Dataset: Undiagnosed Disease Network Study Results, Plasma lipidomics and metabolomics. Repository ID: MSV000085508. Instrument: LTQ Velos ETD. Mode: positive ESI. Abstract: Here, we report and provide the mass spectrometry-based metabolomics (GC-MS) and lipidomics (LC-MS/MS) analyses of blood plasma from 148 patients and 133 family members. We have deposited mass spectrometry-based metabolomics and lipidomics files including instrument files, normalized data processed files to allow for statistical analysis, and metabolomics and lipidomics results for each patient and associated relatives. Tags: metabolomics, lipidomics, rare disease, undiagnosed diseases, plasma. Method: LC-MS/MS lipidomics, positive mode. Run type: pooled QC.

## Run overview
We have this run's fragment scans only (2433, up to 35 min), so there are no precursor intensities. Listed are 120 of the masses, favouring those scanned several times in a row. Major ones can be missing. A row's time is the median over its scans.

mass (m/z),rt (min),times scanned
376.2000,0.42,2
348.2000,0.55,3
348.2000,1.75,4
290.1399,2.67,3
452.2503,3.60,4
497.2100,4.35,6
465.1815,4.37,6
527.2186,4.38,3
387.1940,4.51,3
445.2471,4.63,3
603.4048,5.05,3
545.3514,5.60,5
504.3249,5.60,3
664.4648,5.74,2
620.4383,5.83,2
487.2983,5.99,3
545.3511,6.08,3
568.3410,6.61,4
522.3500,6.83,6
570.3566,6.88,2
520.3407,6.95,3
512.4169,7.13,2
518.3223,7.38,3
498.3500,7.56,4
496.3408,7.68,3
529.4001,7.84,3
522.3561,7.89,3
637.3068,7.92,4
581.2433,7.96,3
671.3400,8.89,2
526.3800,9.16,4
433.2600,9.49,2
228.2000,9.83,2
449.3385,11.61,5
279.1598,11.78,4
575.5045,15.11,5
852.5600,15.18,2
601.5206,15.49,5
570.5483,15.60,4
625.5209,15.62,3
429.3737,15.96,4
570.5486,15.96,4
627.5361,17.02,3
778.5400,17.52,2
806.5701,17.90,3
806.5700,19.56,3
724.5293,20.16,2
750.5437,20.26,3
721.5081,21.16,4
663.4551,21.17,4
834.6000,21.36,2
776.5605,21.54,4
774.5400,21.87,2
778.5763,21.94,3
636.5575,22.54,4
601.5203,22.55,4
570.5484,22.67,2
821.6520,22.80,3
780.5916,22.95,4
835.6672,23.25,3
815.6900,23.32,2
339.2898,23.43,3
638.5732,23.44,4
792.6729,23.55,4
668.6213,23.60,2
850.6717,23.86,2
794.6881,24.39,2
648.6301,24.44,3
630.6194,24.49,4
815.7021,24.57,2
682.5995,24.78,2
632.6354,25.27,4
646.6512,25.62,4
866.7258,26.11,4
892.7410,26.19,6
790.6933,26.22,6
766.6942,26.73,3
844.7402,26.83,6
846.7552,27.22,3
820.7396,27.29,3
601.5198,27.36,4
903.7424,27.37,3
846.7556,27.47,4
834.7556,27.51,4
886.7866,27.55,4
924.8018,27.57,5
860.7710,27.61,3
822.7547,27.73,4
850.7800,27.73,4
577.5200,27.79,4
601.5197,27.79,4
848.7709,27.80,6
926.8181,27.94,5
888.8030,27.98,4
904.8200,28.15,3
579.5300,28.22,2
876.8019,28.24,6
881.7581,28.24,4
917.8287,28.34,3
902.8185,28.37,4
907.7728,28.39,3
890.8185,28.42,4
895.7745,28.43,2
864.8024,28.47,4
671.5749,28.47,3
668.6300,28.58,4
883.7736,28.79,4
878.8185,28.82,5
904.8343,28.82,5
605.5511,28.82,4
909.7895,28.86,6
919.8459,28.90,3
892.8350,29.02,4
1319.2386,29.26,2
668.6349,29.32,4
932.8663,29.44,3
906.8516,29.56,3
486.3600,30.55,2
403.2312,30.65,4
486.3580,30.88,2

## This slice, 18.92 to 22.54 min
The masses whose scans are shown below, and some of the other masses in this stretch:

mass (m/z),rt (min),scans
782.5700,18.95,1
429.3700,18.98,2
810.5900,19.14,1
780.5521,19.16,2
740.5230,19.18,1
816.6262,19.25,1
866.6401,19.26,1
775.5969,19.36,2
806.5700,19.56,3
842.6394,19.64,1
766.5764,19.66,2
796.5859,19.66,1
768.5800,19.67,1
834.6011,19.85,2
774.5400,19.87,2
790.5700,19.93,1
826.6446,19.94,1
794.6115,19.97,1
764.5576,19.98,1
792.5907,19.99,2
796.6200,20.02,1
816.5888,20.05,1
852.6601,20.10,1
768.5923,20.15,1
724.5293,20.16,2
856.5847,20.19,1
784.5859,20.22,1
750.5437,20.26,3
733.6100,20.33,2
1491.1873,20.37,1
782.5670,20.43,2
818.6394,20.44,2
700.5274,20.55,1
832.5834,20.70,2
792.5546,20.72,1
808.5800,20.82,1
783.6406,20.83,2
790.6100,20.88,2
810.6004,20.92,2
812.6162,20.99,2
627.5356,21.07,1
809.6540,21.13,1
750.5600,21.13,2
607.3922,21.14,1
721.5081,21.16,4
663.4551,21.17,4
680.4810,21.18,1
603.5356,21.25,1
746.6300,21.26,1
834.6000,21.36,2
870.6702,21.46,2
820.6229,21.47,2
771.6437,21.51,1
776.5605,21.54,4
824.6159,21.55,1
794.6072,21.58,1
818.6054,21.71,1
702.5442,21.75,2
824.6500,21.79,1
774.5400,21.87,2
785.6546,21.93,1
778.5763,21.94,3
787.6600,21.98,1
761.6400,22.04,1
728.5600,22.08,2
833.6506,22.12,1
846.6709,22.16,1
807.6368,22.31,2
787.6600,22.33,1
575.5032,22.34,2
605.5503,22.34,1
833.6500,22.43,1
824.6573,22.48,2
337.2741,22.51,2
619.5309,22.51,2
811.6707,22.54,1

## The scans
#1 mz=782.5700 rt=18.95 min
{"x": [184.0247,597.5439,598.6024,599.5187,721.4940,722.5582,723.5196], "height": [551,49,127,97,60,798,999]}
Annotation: C44H81NO8P+; most likely C44H80NO8P as [M+H]+. No structure assigned. Confidence 0.70. Class: Glycerophospholipids.
Peak assignments:
  184.0247 = C7H6NO5+
  723.5196 = C41H74NO7P+•

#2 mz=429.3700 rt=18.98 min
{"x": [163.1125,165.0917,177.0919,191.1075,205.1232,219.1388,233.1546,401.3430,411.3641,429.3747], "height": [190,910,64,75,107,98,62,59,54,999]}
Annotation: Small ions: 163.1125 C11H15O+. No formula scored well. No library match.

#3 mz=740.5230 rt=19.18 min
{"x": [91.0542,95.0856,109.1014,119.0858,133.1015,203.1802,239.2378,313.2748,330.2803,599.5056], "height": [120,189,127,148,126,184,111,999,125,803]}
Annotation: Fragments are those of a phosphatidylethanolamine. Mass fits PE 36:4, C41H74NO8P, as [M+H]+.
Peak assignments:
  91.0542 = C7H7+
  95.0856 = C7H11+
  109.1014 = C8H13+
  119.0858 = C9H11+
  133.1015 = C10H13+
  203.1802 = C15H23+
  239.2378 = C16H31O+
  313.2748 = C19H37O3+
  330.2803 = C22H36NO+
  599.5056 = C39H67O4+ loss of C2H8NO4P

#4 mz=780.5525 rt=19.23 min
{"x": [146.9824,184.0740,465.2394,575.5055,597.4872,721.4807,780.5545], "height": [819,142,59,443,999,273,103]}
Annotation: C42H80NNaO8P+; most likely C42H80NO8P as [M+Na]+. No structure assigned. Confidence 0.83. Class: Glycerophospholipids.
Peak assignments:
  146.9824 = C2H5NaO4P+
  465.2394 = C23H39NaO6P+
  575.5055 = C37H67O4+
  721.4807 = C39H71NaO8P+ loss of C3H9N
  780.5545 = C42H80NNaO8P+ precursor

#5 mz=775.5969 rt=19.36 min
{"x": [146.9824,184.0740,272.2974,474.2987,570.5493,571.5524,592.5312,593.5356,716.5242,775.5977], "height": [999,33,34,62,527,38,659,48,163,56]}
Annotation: Tentative composition C42H84N2O8P+. This scan alone may not settle the call. Confidence 0.80.
Peak assignments:
  474.2987 = C24H45NO6P+
  592.5312 = C37H70NO4+ loss of C5H14NO4P
  716.5242 = C39H75NO8P+ loss of C3H9N
  775.5977 = C42H84N2O8P+ precursor

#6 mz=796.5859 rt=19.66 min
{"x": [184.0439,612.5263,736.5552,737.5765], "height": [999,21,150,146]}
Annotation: C45H83NO8P+; most likely C45H82NO8P as [M+H]+. No structure assigned. Confidence 0.73.
Peak assignments:
  737.5765 = C43H80NO6P+•

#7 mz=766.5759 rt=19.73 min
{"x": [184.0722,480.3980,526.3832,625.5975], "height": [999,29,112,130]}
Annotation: Ion formula C44H81NO7P+; adduct and structure open.

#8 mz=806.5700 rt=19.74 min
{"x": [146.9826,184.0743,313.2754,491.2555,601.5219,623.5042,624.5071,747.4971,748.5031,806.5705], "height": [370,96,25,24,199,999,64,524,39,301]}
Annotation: Probably PC 36:3, C44H82NO8P, as [M+Na]+. Confidence 0.84.
Peak assignments:
  146.9826 = C2H5NaO4P+
  601.5219 = C39H69O4+
  747.4971 = C41H73NaO8P+ loss of C3H9N
  806.5705 = C44H82NNaO8P+ precursor

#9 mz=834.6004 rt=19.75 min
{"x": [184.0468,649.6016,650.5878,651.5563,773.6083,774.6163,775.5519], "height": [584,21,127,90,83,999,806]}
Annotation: Tentative composition C48H85NO8P+. This scan alone may not settle the call. Confidence 0.70.
Peak assignments:
  775.5519 = C45H78NO7P+•

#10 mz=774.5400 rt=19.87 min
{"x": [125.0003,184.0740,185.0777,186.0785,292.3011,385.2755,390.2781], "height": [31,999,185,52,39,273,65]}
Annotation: Ion formula C45H77NO7P+; adduct and structure open. Confidence 0.99. Class: Glycerophospholipids.
Peak assignments:
  184.0740 = C5H15NO4P+
  385.2755 = C25H37O3+
  390.2781 = C20H41NO4P+

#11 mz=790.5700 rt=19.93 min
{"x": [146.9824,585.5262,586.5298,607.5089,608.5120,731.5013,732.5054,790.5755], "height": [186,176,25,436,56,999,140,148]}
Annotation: C44H82NNaO7P+; most likely C44H82NO7P as [M+Na]+. No structure assigned. Confidence 0.77. Class: Glycerophospholipids.
Peak assignments:
  146.9824 = C2H5NaO4P+
  585.5262 = C39H69O3+
  731.5013 = C41H73NaO7P+ loss of C3H9N
  790.5755 = C44H82NNaO7P+ precursor

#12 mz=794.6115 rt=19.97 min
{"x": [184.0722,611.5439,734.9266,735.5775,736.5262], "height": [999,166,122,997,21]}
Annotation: Tentative composition C46H85NO7P+. This scan alone may not settle the call.

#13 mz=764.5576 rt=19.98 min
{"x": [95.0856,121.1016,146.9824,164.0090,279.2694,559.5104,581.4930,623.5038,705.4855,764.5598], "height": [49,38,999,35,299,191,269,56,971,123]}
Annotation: C42H80NNaO7P+; most likely C42H80NO7P as [M+Na]+. No structure assigned. Confidence 0.98. Class: Glycerophospholipids.
Peak assignments:
  95.0856 = C7H11+
  146.9824 = C2H5NaO4P+
  279.2694 = C19H35O+
  559.5104 = C37H67O3+
  705.4855 = C39H71NaO7P+ loss of C3H9N
  764.5598 = C42H80NNaO7P+ precursor

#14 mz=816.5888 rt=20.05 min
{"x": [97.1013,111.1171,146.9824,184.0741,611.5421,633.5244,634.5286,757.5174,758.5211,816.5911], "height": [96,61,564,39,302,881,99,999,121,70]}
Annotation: C46H84NNaO7P+; most likely C46H84NO7P as [M+Na]+. No structure assigned. Confidence 0.95. Class: Glycerophospholipids.
Peak assignments:
  97.1013 = C7H13+
  111.1171 = C8H15+
  146.9824 = C2H5NaO4P+
  611.5421 = C41H71O3+
  757.5174 = C43H75NaO7P+ loss of C3H9N
  816.5911 = C46H84NNaO7P+ precursor

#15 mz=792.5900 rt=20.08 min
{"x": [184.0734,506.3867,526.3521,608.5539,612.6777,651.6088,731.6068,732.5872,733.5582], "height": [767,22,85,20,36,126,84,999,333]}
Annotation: Lipid: PC O-38:6 (C46H82NO7P, [M+H]+). Sum composition; the individual chains are not resolved.
Peak assignments:
  184.0734 = C5H15NO4P+
  651.6088 = C45H79O2+ loss of CH4NO5P
  733.5582 = C44H78O6P+ loss of C2H5NO

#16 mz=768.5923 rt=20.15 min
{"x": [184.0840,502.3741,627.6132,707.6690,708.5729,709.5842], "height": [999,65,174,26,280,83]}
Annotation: Tentative composition C44H83NO7P+. This scan alone may not settle the call. Some main peaks are unassigned, so the spectrum may be mixed.

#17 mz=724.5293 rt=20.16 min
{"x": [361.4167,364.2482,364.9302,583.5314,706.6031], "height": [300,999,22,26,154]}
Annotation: Tentative composition C41H75NO7P+. Confidence 0.79.
Peak assignments:
  364.2482 = C21H34NO4+

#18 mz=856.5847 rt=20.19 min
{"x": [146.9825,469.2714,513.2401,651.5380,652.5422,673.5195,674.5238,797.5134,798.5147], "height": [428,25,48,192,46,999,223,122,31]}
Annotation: A weak lead: PC 40:6, C48H84NO8P, [M+Na]+. Confidence 0.61.
Peak assignments:
  146.9825 = C2H5NaO4P+
  513.2401 = C27H39NaO6P+
  651.5380 = C43H71O4+
  797.5134 = C45H75NaO8P+ loss of C3H9N

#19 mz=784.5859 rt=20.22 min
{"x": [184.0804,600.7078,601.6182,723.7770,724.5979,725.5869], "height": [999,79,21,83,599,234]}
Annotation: Tentative composition C44H83NO8P+. This scan alone may not settle the call.

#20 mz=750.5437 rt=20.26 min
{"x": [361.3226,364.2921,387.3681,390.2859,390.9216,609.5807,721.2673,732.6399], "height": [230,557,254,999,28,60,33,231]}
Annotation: Tentative composition C43H77NO7P+. This scan alone may not settle the call.

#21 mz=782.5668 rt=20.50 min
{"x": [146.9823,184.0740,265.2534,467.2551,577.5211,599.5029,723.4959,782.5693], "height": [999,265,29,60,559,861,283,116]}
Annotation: Lipid PC 34:1 (C42H82NO8P, [M+Na]+); chains and positions are not fixed. Confidence 0.97.
Peak assignments:
  146.9823 = C2H5NaO4P+
  467.2551 = C23H41NaO6P+
  577.5211 = C37H69O4+
  723.4959 = C39H73NaO8P+ loss of C3H9N
  782.5693 = C42H82NNaO8P+ precursor

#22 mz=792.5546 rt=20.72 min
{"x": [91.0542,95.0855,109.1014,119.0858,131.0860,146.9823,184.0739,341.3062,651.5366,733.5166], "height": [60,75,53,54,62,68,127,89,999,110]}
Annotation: Ion formula C45H79NO8P+; adduct and structure open. Confidence 0.99.
Peak assignments:
  91.0542 = C7H7+
  95.0855 = C7H11+
  109.1014 = C8H13+
  119.0858 = C9H11+
  131.0860 = C10H11+
  184.0739 = C5H15NO4P+
  341.3062 = C21H41O3+
  651.5366 = C43H71O4+ loss of C2H8NO4P
  733.5166 = C43H74O7P+ loss of C2H5NO

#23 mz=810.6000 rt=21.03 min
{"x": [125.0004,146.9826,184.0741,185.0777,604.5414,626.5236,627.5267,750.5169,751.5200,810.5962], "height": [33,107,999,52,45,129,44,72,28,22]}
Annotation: C46H85NO8P+; most likely C46H84NO8P as [M+H]+. No structure assigned. Confidence 0.99. Class: Glycerophospholipids.
Peak assignments:
  184.0741 = C5H15NO4P+
  810.5962 = C46H85NO8P+ precursor

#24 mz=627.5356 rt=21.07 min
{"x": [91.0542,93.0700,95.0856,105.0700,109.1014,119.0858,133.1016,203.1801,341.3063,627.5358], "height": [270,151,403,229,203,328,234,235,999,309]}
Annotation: C41H71O4+; most likely C41H72O5 as [M+H-H2O]+. No structure assigned. Confidence 0.95. Class: Glycerolipids.
Peak assignments:
  91.0542 = C7H7+
  93.0700 = C7H9+
  95.0856 = C7H11+
  105.0700 = C8H9+
  109.1014 = C8H13+
  119.0858 = C9H11+
  133.1016 = C10H13+
  203.1801 = C15H23+
  341.3063 = C21H41O3+
  627.5358 = C41H71O4+ precursor

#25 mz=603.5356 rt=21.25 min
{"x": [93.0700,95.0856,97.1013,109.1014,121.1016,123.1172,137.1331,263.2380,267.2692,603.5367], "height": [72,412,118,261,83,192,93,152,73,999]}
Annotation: C39H71O4+; most likely C39H72O5 as [M+H-H2O]+. No structure assigned. Confidence 0.92. Class: Glycerolipids.
Peak assignments:
  93.0700 = C7H9+
  95.0856 = C7H11+
  97.1013 = C7H13+
  109.1014 = C8H13+
  121.1016 = C9H13+
  123.1172 = C9H15+
  137.1331 = C10H17+
  263.2380 = C18H31O+
  267.2692 = C18H35O+
  603.5367 = C39H71O4+ precursor

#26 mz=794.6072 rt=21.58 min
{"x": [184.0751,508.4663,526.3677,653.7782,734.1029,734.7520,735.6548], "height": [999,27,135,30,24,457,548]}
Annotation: ether phosphatidylcholine; PC O-38:5; C46H84NO7P; [M+H]+.
Peak assignments:
  526.3677 = C29H53NO5P+

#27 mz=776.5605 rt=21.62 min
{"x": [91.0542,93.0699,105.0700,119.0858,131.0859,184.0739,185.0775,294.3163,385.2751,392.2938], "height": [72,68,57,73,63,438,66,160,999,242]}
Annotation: Ion formula C45H79NO7P+; adduct and structure open. Confidence 1.00. Class: Glycerophospholipids.
Peak assignments:
  91.0542 = C7H7+
  93.0699 = C7H9+
  105.0700 = C8H9+
  119.0858 = C9H11+
  131.0859 = C10H11+
  184.0739 = C5H15NO4P+
  294.3163 = C20H40N+
  385.2751 = C25H37O3+
  392.2938 = C20H43NO4P+

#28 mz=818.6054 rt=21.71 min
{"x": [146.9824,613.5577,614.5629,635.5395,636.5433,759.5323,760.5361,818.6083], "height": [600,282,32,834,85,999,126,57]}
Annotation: C46H86NNaO7P+; most likely C46H86NO7P as [M+Na]+. No structure assigned. Confidence 0.99. Class: Glycerophospholipids.
Peak assignments:
  146.9824 = C2H5NaO4P+
  613.5577 = C41H73O3+
  759.5323 = C43H77NaO7P+ loss of C3H9N
  818.6083 = C46H86NNaO7P+ precursor

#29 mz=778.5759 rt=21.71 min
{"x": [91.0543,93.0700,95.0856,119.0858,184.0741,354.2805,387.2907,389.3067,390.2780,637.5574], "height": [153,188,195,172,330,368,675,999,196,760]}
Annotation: Ion formula C45H81NO7P+; adduct and structure open. Confidence 1.00.
Peak assignments:
  91.0543 = C7H7+
  93.0700 = C7H9+
  95.0856 = C7H11+
  119.0858 = C9H11+
  184.0741 = C5H15NO4P+
  354.2805 = C24H36NO+
  387.2907 = C25H39O3+
  389.3067 = C25H41O3+
  390.2780 = C20H41NO4P+
  637.5574 = C43H73O3+ loss of C2H8NO4P

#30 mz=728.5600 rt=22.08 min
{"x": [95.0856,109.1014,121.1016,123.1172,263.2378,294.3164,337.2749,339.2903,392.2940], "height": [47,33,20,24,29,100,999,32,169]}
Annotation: Ion formula C41H79NO7P+; adduct and structure open. Confidence 1.00. Class: Glycerophospholipids.
Peak assignments:
  95.0856 = C7H11+
  294.3164 = C20H40N+
  337.2749 = C21H37O3+
  392.2940 = C20H43NO4P+

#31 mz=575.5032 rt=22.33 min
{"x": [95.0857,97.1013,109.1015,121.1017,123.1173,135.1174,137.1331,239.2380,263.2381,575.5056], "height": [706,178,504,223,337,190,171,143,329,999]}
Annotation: C37H67O4+; most likely C37H68O5 as [M+H-H2O]+. No structure assigned. Confidence 0.95. Class: Glycerolipids.
Peak assignments:
  95.0857 = C7H11+
  97.1013 = C7H13+
  109.1015 = C8H13+
  121.1017 = C9H13+
  123.1173 = C9H15+
  135.1174 = C10H15+
  137.1331 = C10H17+
  239.2380 = C16H31O+
  263.2381 = C18H31O+
  575.5056 = C37H67O4+ precursor

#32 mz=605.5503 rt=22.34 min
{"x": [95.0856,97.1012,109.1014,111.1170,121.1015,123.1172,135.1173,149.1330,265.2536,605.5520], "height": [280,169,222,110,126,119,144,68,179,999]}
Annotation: C39H73O4+; most likely C39H74O5 as [M+H-H2O]+. No structure assigned. Confidence 0.95.
Peak assignments:
  95.0856 = C7H11+
  97.1012 = C7H13+
  109.1014 = C8H13+
  111.1170 = C8H15+
  121.1015 = C9H13+
  123.1172 = C9H15+
  135.1173 = C10H15+
  149.1330 = C11H17+
  265.2536 = C18H33O+
  605.5520 = C39H73O4+ precursor

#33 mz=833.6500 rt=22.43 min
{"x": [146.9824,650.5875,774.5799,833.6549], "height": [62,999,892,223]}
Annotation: C47H91N2NaO6P+; most likely C47H91N2O6P as [M+Na]+. No structure assigned. Confidence 0.99.
Peak assignments:
  146.9824 = C2H5NaO4P+
  774.5799 = C44H82NNaO6P+ loss of C3H9N
  833.6549 = C47H91N2NaO6P+ precursor

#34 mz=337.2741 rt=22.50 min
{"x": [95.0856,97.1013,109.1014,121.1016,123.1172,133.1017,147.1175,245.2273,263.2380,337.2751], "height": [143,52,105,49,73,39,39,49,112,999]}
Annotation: Ion formula C21H37O3+; adduct and structure open. Confidence 1.00.
Peak assignments:
  95.0856 = C7H11+
  97.1013 = C7H13+
  109.1014 = C8H13+
  121.1016 = C9H13+
  123.1172 = C9H15+
  133.1017 = C10H13+
  147.1175 = C11H15+ loss of C10H22O3
  245.2273 = C18H29+ loss of C3H8O3
  263.2380 = C18H31O+ loss of C3H6O2
  337.2751 = C21H37O3+ precursor

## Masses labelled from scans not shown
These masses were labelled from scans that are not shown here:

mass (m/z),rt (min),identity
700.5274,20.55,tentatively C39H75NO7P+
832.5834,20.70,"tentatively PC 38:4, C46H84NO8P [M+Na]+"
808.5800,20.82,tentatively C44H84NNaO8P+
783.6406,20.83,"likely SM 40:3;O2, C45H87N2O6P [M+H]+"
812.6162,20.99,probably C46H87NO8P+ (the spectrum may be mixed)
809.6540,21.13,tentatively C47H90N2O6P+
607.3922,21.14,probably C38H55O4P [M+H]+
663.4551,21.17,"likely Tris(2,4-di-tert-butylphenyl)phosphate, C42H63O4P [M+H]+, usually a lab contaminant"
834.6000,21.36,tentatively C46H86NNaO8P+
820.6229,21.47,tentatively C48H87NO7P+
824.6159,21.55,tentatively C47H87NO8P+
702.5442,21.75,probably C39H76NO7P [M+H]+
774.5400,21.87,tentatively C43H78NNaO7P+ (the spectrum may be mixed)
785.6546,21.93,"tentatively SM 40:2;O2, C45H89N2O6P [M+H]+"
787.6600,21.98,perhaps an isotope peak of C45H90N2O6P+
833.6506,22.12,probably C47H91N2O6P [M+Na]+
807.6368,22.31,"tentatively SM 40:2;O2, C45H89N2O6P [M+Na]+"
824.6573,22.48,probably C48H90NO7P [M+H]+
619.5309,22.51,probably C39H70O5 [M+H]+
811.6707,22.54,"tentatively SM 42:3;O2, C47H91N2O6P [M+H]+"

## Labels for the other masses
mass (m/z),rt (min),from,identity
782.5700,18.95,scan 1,probably C44H80NO8P [M+H]+
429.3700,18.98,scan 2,unknown
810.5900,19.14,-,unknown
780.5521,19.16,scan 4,probably C42H80NO8P [M+Na]+
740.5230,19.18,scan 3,"PE 36:4, C41H74NO8P [M+H]+"
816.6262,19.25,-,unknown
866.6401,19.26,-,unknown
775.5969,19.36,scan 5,tentatively C42H84N2O8P+
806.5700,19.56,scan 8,"likely PC 36:3, C44H82NO8P [M+Na]+"
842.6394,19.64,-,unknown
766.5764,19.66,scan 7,probably C44H81NO7P+
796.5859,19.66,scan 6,probably C45H82NO8P [M+H]+
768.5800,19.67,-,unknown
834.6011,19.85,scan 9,tentatively C48H85NO8P+
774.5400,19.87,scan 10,C45H77NO7P+
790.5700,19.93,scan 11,probably C44H82NO7P [M+Na]+
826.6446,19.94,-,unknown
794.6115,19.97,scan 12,tentatively C46H85NO7P+
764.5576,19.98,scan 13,probably C42H80NO7P [M+Na]+
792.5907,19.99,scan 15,"PC O-38:6, C46H82NO7P [M+H]+"
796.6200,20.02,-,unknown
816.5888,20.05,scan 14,probably C46H84NO7P [M+Na]+
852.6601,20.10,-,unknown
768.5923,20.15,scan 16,tentatively C44H83NO7P+ (the spectrum may be mixed)
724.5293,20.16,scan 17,tentatively C41H75NO7P+
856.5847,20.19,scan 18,"tentatively PC 40:6, C48H84NO8P [M+Na]+"
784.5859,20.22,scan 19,tentatively C44H83NO8P+
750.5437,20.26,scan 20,tentatively C43H77NO7P+
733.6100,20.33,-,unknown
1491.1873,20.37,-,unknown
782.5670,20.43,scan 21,"PC 34:1, C42H82NO8P [M+Na]+"
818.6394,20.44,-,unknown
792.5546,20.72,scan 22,C45H79NO8P+
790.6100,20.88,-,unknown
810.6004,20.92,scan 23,probably C46H84NO8P [M+H]+
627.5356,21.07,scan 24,probably C41H72O5 [M+H-H2O]+
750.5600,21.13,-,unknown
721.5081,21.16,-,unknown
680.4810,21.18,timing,"probably [M+NH4]+ of the molecule that gives 663.4551 (likely Tris(2,4-di-tert-butylphenyl)phosphate), usually a lab contaminant"
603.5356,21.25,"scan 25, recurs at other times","probably C39H72O5 [M+H-H2O]+ (perhaps background, or a peak's tail)"
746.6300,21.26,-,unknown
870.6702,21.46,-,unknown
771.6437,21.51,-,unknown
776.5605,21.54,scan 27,C45H79NO7P+
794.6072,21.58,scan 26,"PC O-38:5, C46H84NO7P [M+H]+"
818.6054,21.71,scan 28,probably C46H86NO7P [M+Na]+
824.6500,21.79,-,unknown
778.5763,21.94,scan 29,C45H81NO7P+
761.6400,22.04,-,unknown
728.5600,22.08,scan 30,C41H79NO7P+
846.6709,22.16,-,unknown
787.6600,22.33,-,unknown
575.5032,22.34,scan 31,probably C37H68O5 [M+H-H2O]+
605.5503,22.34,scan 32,probably C39H74O5 [M+H-H2O]+
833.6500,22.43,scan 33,probably C47H91N2O6P [M+Na]+
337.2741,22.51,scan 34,C21H37O3+

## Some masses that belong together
- At 21.17 min, 2 masses probably come from one molecule, likely Tris(2,4-di-tert-butylphenyl)phosphate (C42H63O4P), usually a lab contaminant: 663.4551 [M+H]+ and 680.4810 [M+NH4]+.